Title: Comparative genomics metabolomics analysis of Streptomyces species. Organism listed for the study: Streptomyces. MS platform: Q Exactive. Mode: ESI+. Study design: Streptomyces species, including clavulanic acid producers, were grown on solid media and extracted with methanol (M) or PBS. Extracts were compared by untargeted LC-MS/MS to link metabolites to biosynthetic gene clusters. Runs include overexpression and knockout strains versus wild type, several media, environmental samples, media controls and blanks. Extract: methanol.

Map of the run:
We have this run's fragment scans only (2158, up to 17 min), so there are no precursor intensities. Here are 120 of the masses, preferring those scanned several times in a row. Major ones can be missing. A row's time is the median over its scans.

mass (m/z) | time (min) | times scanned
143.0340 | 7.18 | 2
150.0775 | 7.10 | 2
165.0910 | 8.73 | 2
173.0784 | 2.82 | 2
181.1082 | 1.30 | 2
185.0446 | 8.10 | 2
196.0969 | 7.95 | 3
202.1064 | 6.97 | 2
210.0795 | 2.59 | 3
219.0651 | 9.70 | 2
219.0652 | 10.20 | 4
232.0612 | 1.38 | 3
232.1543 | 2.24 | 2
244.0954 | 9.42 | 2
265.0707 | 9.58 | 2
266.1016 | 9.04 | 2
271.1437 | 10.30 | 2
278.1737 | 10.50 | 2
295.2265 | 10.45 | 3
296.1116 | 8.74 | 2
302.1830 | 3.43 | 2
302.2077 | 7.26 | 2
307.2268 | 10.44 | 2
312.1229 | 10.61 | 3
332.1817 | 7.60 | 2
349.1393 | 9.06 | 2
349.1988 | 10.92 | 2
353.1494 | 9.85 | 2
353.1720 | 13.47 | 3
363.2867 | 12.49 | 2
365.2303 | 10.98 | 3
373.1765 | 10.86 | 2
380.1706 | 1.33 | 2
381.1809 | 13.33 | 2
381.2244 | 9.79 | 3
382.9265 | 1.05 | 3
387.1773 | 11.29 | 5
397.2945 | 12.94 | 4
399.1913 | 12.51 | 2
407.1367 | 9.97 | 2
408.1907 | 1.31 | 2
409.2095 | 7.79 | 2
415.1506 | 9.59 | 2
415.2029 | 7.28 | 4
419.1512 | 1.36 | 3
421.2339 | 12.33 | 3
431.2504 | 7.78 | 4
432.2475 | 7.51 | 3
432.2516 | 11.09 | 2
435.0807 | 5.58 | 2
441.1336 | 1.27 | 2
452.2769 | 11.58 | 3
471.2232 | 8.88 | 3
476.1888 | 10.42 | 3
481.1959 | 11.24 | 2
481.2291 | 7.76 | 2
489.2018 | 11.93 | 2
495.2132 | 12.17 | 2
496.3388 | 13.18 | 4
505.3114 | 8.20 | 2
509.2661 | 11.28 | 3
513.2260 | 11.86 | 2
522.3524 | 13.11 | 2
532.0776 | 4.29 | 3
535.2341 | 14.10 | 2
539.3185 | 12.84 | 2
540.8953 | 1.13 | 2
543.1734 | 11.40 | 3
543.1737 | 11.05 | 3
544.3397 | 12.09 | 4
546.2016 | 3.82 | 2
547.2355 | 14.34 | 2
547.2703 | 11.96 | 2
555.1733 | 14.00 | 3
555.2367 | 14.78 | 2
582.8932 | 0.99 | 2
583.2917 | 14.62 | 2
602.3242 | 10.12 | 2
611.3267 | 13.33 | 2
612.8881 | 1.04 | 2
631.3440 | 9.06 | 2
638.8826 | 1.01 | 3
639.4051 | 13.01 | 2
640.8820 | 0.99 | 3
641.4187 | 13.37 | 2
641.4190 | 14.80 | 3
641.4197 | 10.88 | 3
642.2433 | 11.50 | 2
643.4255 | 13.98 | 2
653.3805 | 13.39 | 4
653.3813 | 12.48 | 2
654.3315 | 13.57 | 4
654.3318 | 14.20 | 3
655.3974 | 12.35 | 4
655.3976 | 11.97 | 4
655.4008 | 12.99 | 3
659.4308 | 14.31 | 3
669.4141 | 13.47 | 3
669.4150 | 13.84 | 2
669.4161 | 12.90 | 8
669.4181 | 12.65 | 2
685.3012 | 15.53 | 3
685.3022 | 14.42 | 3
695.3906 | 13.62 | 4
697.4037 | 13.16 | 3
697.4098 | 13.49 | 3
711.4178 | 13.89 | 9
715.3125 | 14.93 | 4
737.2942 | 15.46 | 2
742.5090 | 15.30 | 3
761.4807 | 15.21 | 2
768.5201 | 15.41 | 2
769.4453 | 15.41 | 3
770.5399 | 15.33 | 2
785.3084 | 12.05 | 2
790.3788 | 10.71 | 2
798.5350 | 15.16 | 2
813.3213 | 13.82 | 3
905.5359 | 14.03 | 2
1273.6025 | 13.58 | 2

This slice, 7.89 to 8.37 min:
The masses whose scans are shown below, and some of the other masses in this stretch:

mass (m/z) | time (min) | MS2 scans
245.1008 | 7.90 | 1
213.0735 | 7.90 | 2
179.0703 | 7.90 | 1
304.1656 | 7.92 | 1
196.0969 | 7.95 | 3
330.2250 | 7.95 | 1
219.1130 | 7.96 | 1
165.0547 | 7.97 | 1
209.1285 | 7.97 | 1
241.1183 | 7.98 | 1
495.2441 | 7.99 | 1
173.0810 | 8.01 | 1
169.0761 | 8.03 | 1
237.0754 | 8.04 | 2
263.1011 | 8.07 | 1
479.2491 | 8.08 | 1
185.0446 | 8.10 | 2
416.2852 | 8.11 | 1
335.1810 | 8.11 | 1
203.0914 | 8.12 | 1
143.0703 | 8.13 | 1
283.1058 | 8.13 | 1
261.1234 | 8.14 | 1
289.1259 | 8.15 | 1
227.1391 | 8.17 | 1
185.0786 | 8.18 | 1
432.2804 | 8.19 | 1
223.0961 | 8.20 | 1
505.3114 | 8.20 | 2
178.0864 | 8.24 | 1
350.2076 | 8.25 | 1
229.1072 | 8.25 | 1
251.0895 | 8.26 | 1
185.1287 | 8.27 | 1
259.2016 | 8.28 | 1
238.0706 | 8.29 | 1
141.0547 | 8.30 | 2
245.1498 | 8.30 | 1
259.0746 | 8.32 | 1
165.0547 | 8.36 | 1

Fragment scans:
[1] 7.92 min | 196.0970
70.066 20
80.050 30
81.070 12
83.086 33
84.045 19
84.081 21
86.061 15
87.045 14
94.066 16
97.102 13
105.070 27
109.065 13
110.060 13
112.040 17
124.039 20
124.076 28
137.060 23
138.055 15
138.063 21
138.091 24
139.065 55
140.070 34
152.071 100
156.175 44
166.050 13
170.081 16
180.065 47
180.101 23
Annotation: Ion formula C10H14NO3+; adduct and structure open.
Assigned peaks: 70.066: C4H8N+; 80.050: C5H6N+; 81.070: C6H9+; 83.086: C6H11+; 84.045: C4H6NO+; 84.081: C5H10N+; 86.061: C4H8NO+; 87.045: C4H7O2+; 94.066: C6H8N+; 97.102: C7H13+ loss of C3HNO3; 105.070: C8H9+ loss of C2H5NO3; 109.065: C7H9O+ loss of C3H5NO2; 110.060: C6H8NO+ loss of C4H6O2; 112.040: C5H6NO2+ loss of C5H8O; 124.039: C6H6NO2+ loss of C4H8O; 124.076: C7H10NO+ loss of C3H4O2; 137.060: C8H9O2+ loss of C2H5NO; 138.055: C7H8NO2+ loss of C3H6O; 138.091: C8H12NO+ loss of C2H2O2; 140.070: C7H10NO2+ loss of C3H4O; 152.071: C8H10NO2+ loss of C2H4O; 166.050: C8H8NO3+ loss of C2H6; 170.081: C8H12NO3+ loss of C2H2; 180.065: C9H10NO3+ loss of CH4

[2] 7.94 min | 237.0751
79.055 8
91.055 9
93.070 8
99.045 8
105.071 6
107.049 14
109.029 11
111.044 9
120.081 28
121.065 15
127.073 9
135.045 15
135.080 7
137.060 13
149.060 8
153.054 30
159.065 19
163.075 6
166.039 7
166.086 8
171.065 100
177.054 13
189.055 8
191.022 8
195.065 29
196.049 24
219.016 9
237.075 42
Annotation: Mass differences fit C2H2O to 195.065, C2H4O2 to 177.054. Ranked ion formulas (unconfirmed): C12H13O5+, score 0.77. The first would be C12H12O5 as [M+H]+. If C12H13O5+: fragment formulas: 195.065 C10H11O4+, 189.055 C11H9O3+, 171.065 C8H11O4+, 163.075 C10H11O2+, 153.054 C8H9O3+, 149.060 C9H9O2+, 137.060 C8H9O2+, 135.080 C9H11O+, 135.045 C8H7O2+, 121.065 C8H9O+, 111.044 C6H7O2+, 109.029 C6H5O2+, 107.049 C7H7O+, 105.071 C8H9+, 99.045 C5H7O2+, 93.070 C7H9+, 91.055 C7H7+, 79.055 C6H7+. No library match.

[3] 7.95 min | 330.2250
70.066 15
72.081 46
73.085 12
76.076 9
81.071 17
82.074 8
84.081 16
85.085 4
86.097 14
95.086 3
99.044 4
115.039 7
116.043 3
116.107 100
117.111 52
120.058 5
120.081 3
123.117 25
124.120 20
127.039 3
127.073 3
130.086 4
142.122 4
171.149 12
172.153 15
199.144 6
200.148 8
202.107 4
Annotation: By mass alone: 123.117 C9H15+, 116.107 C6H14NO+, 115.039 C5H7O3+, 86.097 C5H12N+, 84.081 C5H10N+, 81.071 C6H9+, 76.076 C3H10NO+. Possible markers: 84.081 (lysine or pipecolate immonium). No confident formula. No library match.

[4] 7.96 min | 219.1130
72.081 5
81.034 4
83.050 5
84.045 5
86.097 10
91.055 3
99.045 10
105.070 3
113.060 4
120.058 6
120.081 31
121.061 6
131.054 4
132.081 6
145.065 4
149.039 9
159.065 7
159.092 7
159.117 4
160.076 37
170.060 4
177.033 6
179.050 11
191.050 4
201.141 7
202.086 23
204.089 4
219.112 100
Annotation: Mass differences fit NH3 to 202.086, C2H4O2 to 159.092. Ranked ion formulas (unconfirmed): C12H15N2O2+, score 0.94. The first would be C12H14N2O2 as [M+H]+. If C12H15N2O2+: assigned product ions: 202.086 C12H12NO2+, 170.060 C11H8NO+, 160.076 C10H10NO+, 159.092 C10H11N2+, 145.065 C10H9O+, 132.081 C9H10N+, 120.081 C8H10N+, 113.060 C6H9O2+, 105.070 C8H9+, 99.045 C5H7O2+, 91.055 C7H7+, 84.045 C4H6NO+, 83.050 C5H7O+, 81.034 C5H5O+, 72.081 C4H10N+. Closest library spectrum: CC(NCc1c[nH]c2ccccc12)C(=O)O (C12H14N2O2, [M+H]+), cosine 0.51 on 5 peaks; too weak to name it.

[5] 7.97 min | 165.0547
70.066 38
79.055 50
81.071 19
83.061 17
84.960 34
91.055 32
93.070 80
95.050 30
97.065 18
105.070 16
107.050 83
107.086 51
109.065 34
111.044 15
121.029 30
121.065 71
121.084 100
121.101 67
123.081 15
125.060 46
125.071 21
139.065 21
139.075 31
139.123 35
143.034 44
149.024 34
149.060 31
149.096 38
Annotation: Mass differences fit CO2 to 121.065, C2H2O3 to 91.055, C3H2O3 to 79.055. By mass alone: 125.060 C7H9O2+, 121.065 C8H9O+, 111.044 C6H7O2+, 109.065 C7H9O+, 107.050 C7H7O+, 105.070 C8H9+, 97.065 C6H9O+, 95.050 C6H7O+, 93.070 C7H9+, 91.055 C7H7+, 83.061 C4H7N2+, 81.071 C6H9+, 79.055 C6H7+. Possible markers: 91.055 (benzyl or tropylium). No confident formula. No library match.

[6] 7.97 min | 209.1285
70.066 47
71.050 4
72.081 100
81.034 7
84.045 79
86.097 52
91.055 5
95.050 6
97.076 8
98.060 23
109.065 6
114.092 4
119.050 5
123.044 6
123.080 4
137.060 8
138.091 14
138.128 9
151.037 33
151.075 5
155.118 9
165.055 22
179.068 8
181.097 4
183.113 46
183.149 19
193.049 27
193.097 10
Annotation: Ion formula probably C11H17N2O2+.
Assigned peaks: 70.066: C4H8N+; 71.050: C4H7O+; 72.081: C4H10N+; 81.034: C5H5O+; 84.045: C4H6NO+; 86.097: C5H12N+; 91.055: C7H7+; 95.050: C6H7O+; 97.076: C5H9N2+; 98.060: C5H8NO+; 109.065: C7H9O+; 114.092: C6H12NO+ loss of C5H5NO; 119.050: C8H7O+ loss of C3H10N2O; 123.044: C7H7O2+ loss of C4H10N2; 123.080: C8H11O+ loss of C3H6N2O; 137.060: C8H9O2+ loss of C3H8N2; 138.091: C8H12NO+ loss of C3H5NO; 138.128: C9H16N+ loss of C2HNO2; 151.075: C9H11O2+ loss of C2H6N2; 155.118: C8H15N2O+ loss of C3H2O; 181.097: C9H13N2O2+ loss of C2H4; 183.113: C9H15N2O2+ loss of C2H2; 193.097: C10H13N2O2+ loss of CH4

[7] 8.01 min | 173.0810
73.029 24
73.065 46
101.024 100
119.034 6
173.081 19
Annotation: Ion formula C8H13O4+; adduct and structure open.
Assigned peaks: 73.029: C3H5O2+; 73.065: C4H9O+; 101.024: C4H5O3+ loss of C4H8O; 119.034: C4H7O4+ loss of C4H6; 173.081: precursor
Chance of each structure: 1,6-dioxecane-2,5-dione, O=C1CCC(=O)OCCCCO1 as [M+H]+, p=0.08; 4-(4-hydroxybutoxy)-4-oxobutanoic acid, O=C(O)CCC(=O)OCCCCO as [M+H-H2O]+, p=0.05; something else, p=0.87

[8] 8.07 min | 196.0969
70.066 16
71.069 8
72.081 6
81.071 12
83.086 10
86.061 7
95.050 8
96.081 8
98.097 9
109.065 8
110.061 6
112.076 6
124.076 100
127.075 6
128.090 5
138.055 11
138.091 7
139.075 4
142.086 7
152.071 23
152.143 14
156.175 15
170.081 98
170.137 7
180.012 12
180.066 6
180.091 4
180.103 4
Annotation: Ion formula C10H14NO3+; adduct and structure open.
Assigned peaks: 70.066: C4H8N+; 72.081: C4H10N+; 81.071: C6H9+; 83.086: C6H11+; 86.061: C4H8NO+; 95.050: C6H7O+; 96.081: C6H10N+; 98.097: C6H12N+ loss of C4H2O3; 109.065: C7H9O+ loss of C3H5NO2; 110.061: C6H8NO+ loss of C4H6O2; 112.076: C6H10NO+ loss of C4H4O2; 124.076: C7H10NO+ loss of C3H4O2; 127.075: C7H11O2+ loss of C3H3NO; 138.055: C7H8NO2+ loss of C3H6O; 138.091: C8H12NO+ loss of C2H2O2; 139.075: C8H11O2+ loss of C2H3NO; 142.086: C7H12NO2+ loss of C3H2O; 152.071: C8H10NO2+ loss of C2H4O; 170.081: C8H12NO3+ loss of C2H2; 180.066: C9H10NO3+ loss of CH4

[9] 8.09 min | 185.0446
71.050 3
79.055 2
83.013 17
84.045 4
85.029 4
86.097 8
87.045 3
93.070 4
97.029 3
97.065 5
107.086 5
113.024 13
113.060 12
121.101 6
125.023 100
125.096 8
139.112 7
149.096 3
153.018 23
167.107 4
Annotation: Ion formula C8H9O5+; adduct and structure open.
Assigned peaks: 83.013: C4H3O2+; 97.065: C6H9O+ loss of C2O4; 113.024: C5H5O3+ loss of C3H4O2; 113.060: C6H9O2+ loss of C2O3; 125.023: C6H5O3+ loss of C2H4O2; 153.018: C7H5O4+ loss of CH4O

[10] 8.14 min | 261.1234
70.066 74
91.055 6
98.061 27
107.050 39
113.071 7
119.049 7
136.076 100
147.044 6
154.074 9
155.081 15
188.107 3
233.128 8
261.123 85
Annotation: Level 2: cyclo(tyrosyl-prolyl) | C14H16N2O3 | [M+H]+ | O=C1C(Cc2ccc(O)cc2)N=C(O)C2CCCN12.
Assigned peaks: 70.066: C4H8N+ pyrrolinium (proline/pyrrolidine immonium); 98.061: C5H8NO+; 107.050: C7H7O+ hydroxybenzyl; 113.071: C5H9N2O+; 119.049: C8H7O+; 136.076: C8H10NO+ tyrosine immonium; 147.044: C9H7O2+; 155.081: C7H11N2O2+ (piece *C1N=C(O)C2CCCN2C1=O); 188.107: C12H14NO+ loss of C2H3NO2; 233.128: C13H17N2O2+ loss of CO; 261.123: precursor

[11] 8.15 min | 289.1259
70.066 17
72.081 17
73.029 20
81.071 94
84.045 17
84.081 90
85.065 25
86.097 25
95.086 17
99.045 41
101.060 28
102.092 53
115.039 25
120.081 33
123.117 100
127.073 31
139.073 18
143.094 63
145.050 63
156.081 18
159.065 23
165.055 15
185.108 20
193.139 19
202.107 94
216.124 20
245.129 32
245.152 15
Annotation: Mass differences fit C6H10O5 to 127.073. By mass alone: 123.117 C9H15+, 120.081 C8H10N+, 102.092 C5H12NO+, 101.060 C5H9O2+, 99.045 C5H7O2+, 95.086 C7H11+, 86.097 C5H12N+, 85.065 C5H9O+, 84.081 C5H10N+, 84.045 C4H6NO+, 81.071 C6H9+, 70.066 C4H8N+. Possible markers: 120.081 (phenylalanine immonium), 86.097 (leucine or isoleucine immonium), 84.081 (lysine or pipecolate immonium). No confident formula. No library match.

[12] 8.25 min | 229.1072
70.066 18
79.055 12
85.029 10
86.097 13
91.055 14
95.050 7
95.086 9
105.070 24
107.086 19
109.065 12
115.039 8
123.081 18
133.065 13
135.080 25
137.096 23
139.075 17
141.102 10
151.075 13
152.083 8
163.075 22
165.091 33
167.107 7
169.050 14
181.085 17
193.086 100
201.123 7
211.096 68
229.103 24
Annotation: Mass differences fit 2 H2O to 193.086, CH2O2 + H2O to 165.091. By mass alone: 137.096 C9H13O+, 135.080 C9H11O+, 123.081 C8H11O+, 115.039 C5H7O3+, 109.065 C7H9O+, 107.086 C8H11+, 105.070 C8H9+, 95.086 C7H11+, 95.050 C6H7O+, 91.055 C7H7+, 86.097 C5H12N+, 85.029 C4H5O2+, 79.055 C6H7+. No confident formula. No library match.

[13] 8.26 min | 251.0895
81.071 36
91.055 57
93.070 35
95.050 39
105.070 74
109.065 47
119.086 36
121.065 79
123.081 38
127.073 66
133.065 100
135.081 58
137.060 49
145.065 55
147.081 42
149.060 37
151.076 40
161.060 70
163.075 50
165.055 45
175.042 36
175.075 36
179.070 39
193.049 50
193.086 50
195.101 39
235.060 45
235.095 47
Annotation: C11H16NaO5+; most likely C11H16O5 as [M+Na]+. No structure assigned. Another ion of the same compound would help confirm this.
Assigned peaks: 81.071: C6H9+; 91.055: C7H7+; 93.070: C7H9+; 95.050: C6H7O+; 105.070: C8H9+; 109.065: C7H9O+; 119.086: C9H11+; 121.065: C8H9O+; 123.081: C8H11O+; 127.073: C5H12NaO2+; 133.065: C9H9O+; 135.081: C9H11O+; 137.060: C8H9O2+; 145.065: C10H9O+; 147.081: C10H11O+; 149.060: C9H9O2+; 151.076: C9H11O2+; 161.060: C10H9O2+; 163.075: C10H11O2+; 165.055: C9H9O3+; 175.075: C11H11O2+; 193.086: C11H13O3+

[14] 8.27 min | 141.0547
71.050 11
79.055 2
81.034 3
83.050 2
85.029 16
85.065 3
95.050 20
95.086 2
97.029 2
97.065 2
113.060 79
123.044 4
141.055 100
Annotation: Ion formula C7H9O3+; adduct and structure open.
Assigned peaks: 71.050: C4H7O+ loss of C3H2O2; 85.029: C4H5O2+ loss of C3H4O; 95.050: C6H7O+ loss of CH2O2; 113.060: C6H9O2+ loss of CO; 123.044: C7H7O2+ loss of H2O; 141.055: precursor

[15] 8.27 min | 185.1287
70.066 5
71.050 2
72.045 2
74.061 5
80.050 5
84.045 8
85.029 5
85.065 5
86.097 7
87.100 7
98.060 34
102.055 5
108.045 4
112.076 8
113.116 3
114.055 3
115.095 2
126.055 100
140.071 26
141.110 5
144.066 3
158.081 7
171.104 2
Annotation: C9H17N2O2+; most likely C9H16N2O2 as [M+H]+. No structure assigned.
Assigned peaks: 70.066: C4H8N+; 74.061: C3H8NO+; 80.050: C5H6N+; 84.045: C4H6NO+; 85.029: C4H5O2+; 85.065: C5H9O+; 86.097: C5H12N+ loss of C4H5NO2; 98.060: C5H8NO+ loss of C4H9NO; 102.055: C4H8NO2+ loss of C5H9N; 108.045: C6H6NO+; 112.076: C6H10NO+ loss of C3H7NO; 126.055: C6H8NO2+ loss of C3H9N; 140.071: C7H10NO2+ loss of C2H7N

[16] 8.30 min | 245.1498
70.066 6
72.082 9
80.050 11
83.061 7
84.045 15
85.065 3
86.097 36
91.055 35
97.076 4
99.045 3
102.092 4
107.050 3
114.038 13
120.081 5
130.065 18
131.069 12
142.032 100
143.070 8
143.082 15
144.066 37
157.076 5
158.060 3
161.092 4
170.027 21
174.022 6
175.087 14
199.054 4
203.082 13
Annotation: Ion formula probably C11H21N2O4+. Another ion of the same compound would help confirm this.
Assigned peaks: 70.066: C4H8N+; 72.082: C4H10N+; 80.050: C5H6N+; 83.061: C4H7N2+; 84.045: C4H6NO+; 86.097: C5H12N+; 91.055: C7H7+; 120.081: C8H10N+; 130.065: C9H8N+; 143.070: C7H11O3+; 143.082: C6H11N2O2+; 144.066: C6H10NO3+; 157.076: C10H9N2+; 175.087: C10H11N2O+

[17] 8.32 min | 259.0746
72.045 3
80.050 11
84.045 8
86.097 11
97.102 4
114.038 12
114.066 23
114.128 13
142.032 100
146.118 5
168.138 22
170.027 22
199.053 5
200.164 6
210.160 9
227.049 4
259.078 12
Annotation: C10H15N2O4S+; most likely C10H14N2O4S as [M+H]+. No structure assigned. A better scan would help confirm this.
Assigned peaks: 80.050: C5H6N+; 84.045: C4H6NO+; 86.097: C5H12N+; 114.038: C5H8NS+; 142.032: C6H8NOS+; 170.027: C7H8NO2S+ loss of C3H7NO2; 199.053: C8H11N2O2S+ loss of C2H4O2; 227.049: C9H11N2O3S+ loss of CH4O; 259.078: precursor

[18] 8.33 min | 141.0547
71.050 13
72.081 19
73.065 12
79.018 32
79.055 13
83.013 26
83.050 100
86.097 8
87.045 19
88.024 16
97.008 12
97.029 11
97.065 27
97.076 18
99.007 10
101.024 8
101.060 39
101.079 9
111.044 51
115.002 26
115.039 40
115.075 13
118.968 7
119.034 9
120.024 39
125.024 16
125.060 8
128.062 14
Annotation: Ion formula C7H9O3+; adduct and structure open.
Assigned peaks: 71.050: C4H7O+ loss of C3H2O2; 79.018: C5H3O+ loss of C2H6O2; 79.055: C6H7+ loss of CH2O3; 83.013: C4H3O2+ loss of C3H6O; 83.050: C5H7O+ loss of C2H2O2; 87.045: C4H7O2+ loss of C3H2O; 97.029: C5H5O2+ loss of C2H4O; 97.065: C6H9O+ loss of CO2; 99.007: C4H3O3+ loss of C3H6; 101.024: C4H5O3+ loss of C3H4; 111.044: C6H7O2+ loss of CH2O; 115.039: C5H7O3+ loss of C2H2; 125.024: C6H5O3+ loss of CH4

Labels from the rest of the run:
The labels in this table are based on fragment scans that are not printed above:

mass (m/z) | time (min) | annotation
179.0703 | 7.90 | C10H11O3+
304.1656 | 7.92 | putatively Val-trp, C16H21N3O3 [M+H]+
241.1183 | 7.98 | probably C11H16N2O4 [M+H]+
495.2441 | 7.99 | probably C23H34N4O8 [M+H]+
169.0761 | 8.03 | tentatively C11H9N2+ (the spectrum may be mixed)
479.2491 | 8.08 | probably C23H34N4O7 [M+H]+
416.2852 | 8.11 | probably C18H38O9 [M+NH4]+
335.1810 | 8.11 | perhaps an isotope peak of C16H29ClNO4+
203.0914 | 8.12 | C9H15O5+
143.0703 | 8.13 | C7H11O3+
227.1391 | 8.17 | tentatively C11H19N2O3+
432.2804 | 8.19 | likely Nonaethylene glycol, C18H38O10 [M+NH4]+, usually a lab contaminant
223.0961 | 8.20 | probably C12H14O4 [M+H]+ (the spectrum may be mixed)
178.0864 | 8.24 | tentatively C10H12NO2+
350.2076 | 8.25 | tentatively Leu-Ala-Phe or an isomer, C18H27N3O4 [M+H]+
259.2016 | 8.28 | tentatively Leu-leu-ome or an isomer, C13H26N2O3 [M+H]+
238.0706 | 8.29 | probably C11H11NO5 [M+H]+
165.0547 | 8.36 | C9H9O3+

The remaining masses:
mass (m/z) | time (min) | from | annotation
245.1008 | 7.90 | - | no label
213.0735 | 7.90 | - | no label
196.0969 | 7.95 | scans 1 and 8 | C10H14NO3+
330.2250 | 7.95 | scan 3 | no label
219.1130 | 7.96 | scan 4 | no label
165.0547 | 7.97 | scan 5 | no label
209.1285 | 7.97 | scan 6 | tentatively C11H17N2O2+
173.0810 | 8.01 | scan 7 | C8H13O4+
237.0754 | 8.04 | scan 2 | no label
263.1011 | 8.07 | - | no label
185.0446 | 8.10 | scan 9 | C8H9O5+
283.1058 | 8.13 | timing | probably [M+Na]+ of the molecule that gives 261.1234 (putatively cyclo(tyrosyl-prolyl))
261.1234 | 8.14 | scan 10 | putatively cyclo(tyrosyl-prolyl), C14H16N2O3 [M+H]+
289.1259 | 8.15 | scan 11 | no label
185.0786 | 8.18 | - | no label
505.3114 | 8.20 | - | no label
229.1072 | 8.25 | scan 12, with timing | probably [M+H]+ of the molecule that gives 251.0895 (C11H16O5)
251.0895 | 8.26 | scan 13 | probably C11H16O5 [M+Na]+
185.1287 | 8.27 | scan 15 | probably C9H16N2O2 [M+H]+
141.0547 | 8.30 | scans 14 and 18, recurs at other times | C7H9O3+ (perhaps background, or a peak's tail)
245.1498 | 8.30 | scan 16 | tentatively C11H21N2O4+
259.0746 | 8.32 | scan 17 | probably C10H14N2O4S [M+H]+

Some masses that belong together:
- At 8.14 min, 2 masses probably come from one molecule, putatively cyclo(tyrosyl-prolyl) (C14H16N2O3): 261.1234 [M+H]+ and 283.1058 [M+Na]+.
- At 8.26 min, 2 masses probably come from one molecule, C11H16O5: 251.0895 [M+Na]+ and 229.1072 [M+H]+.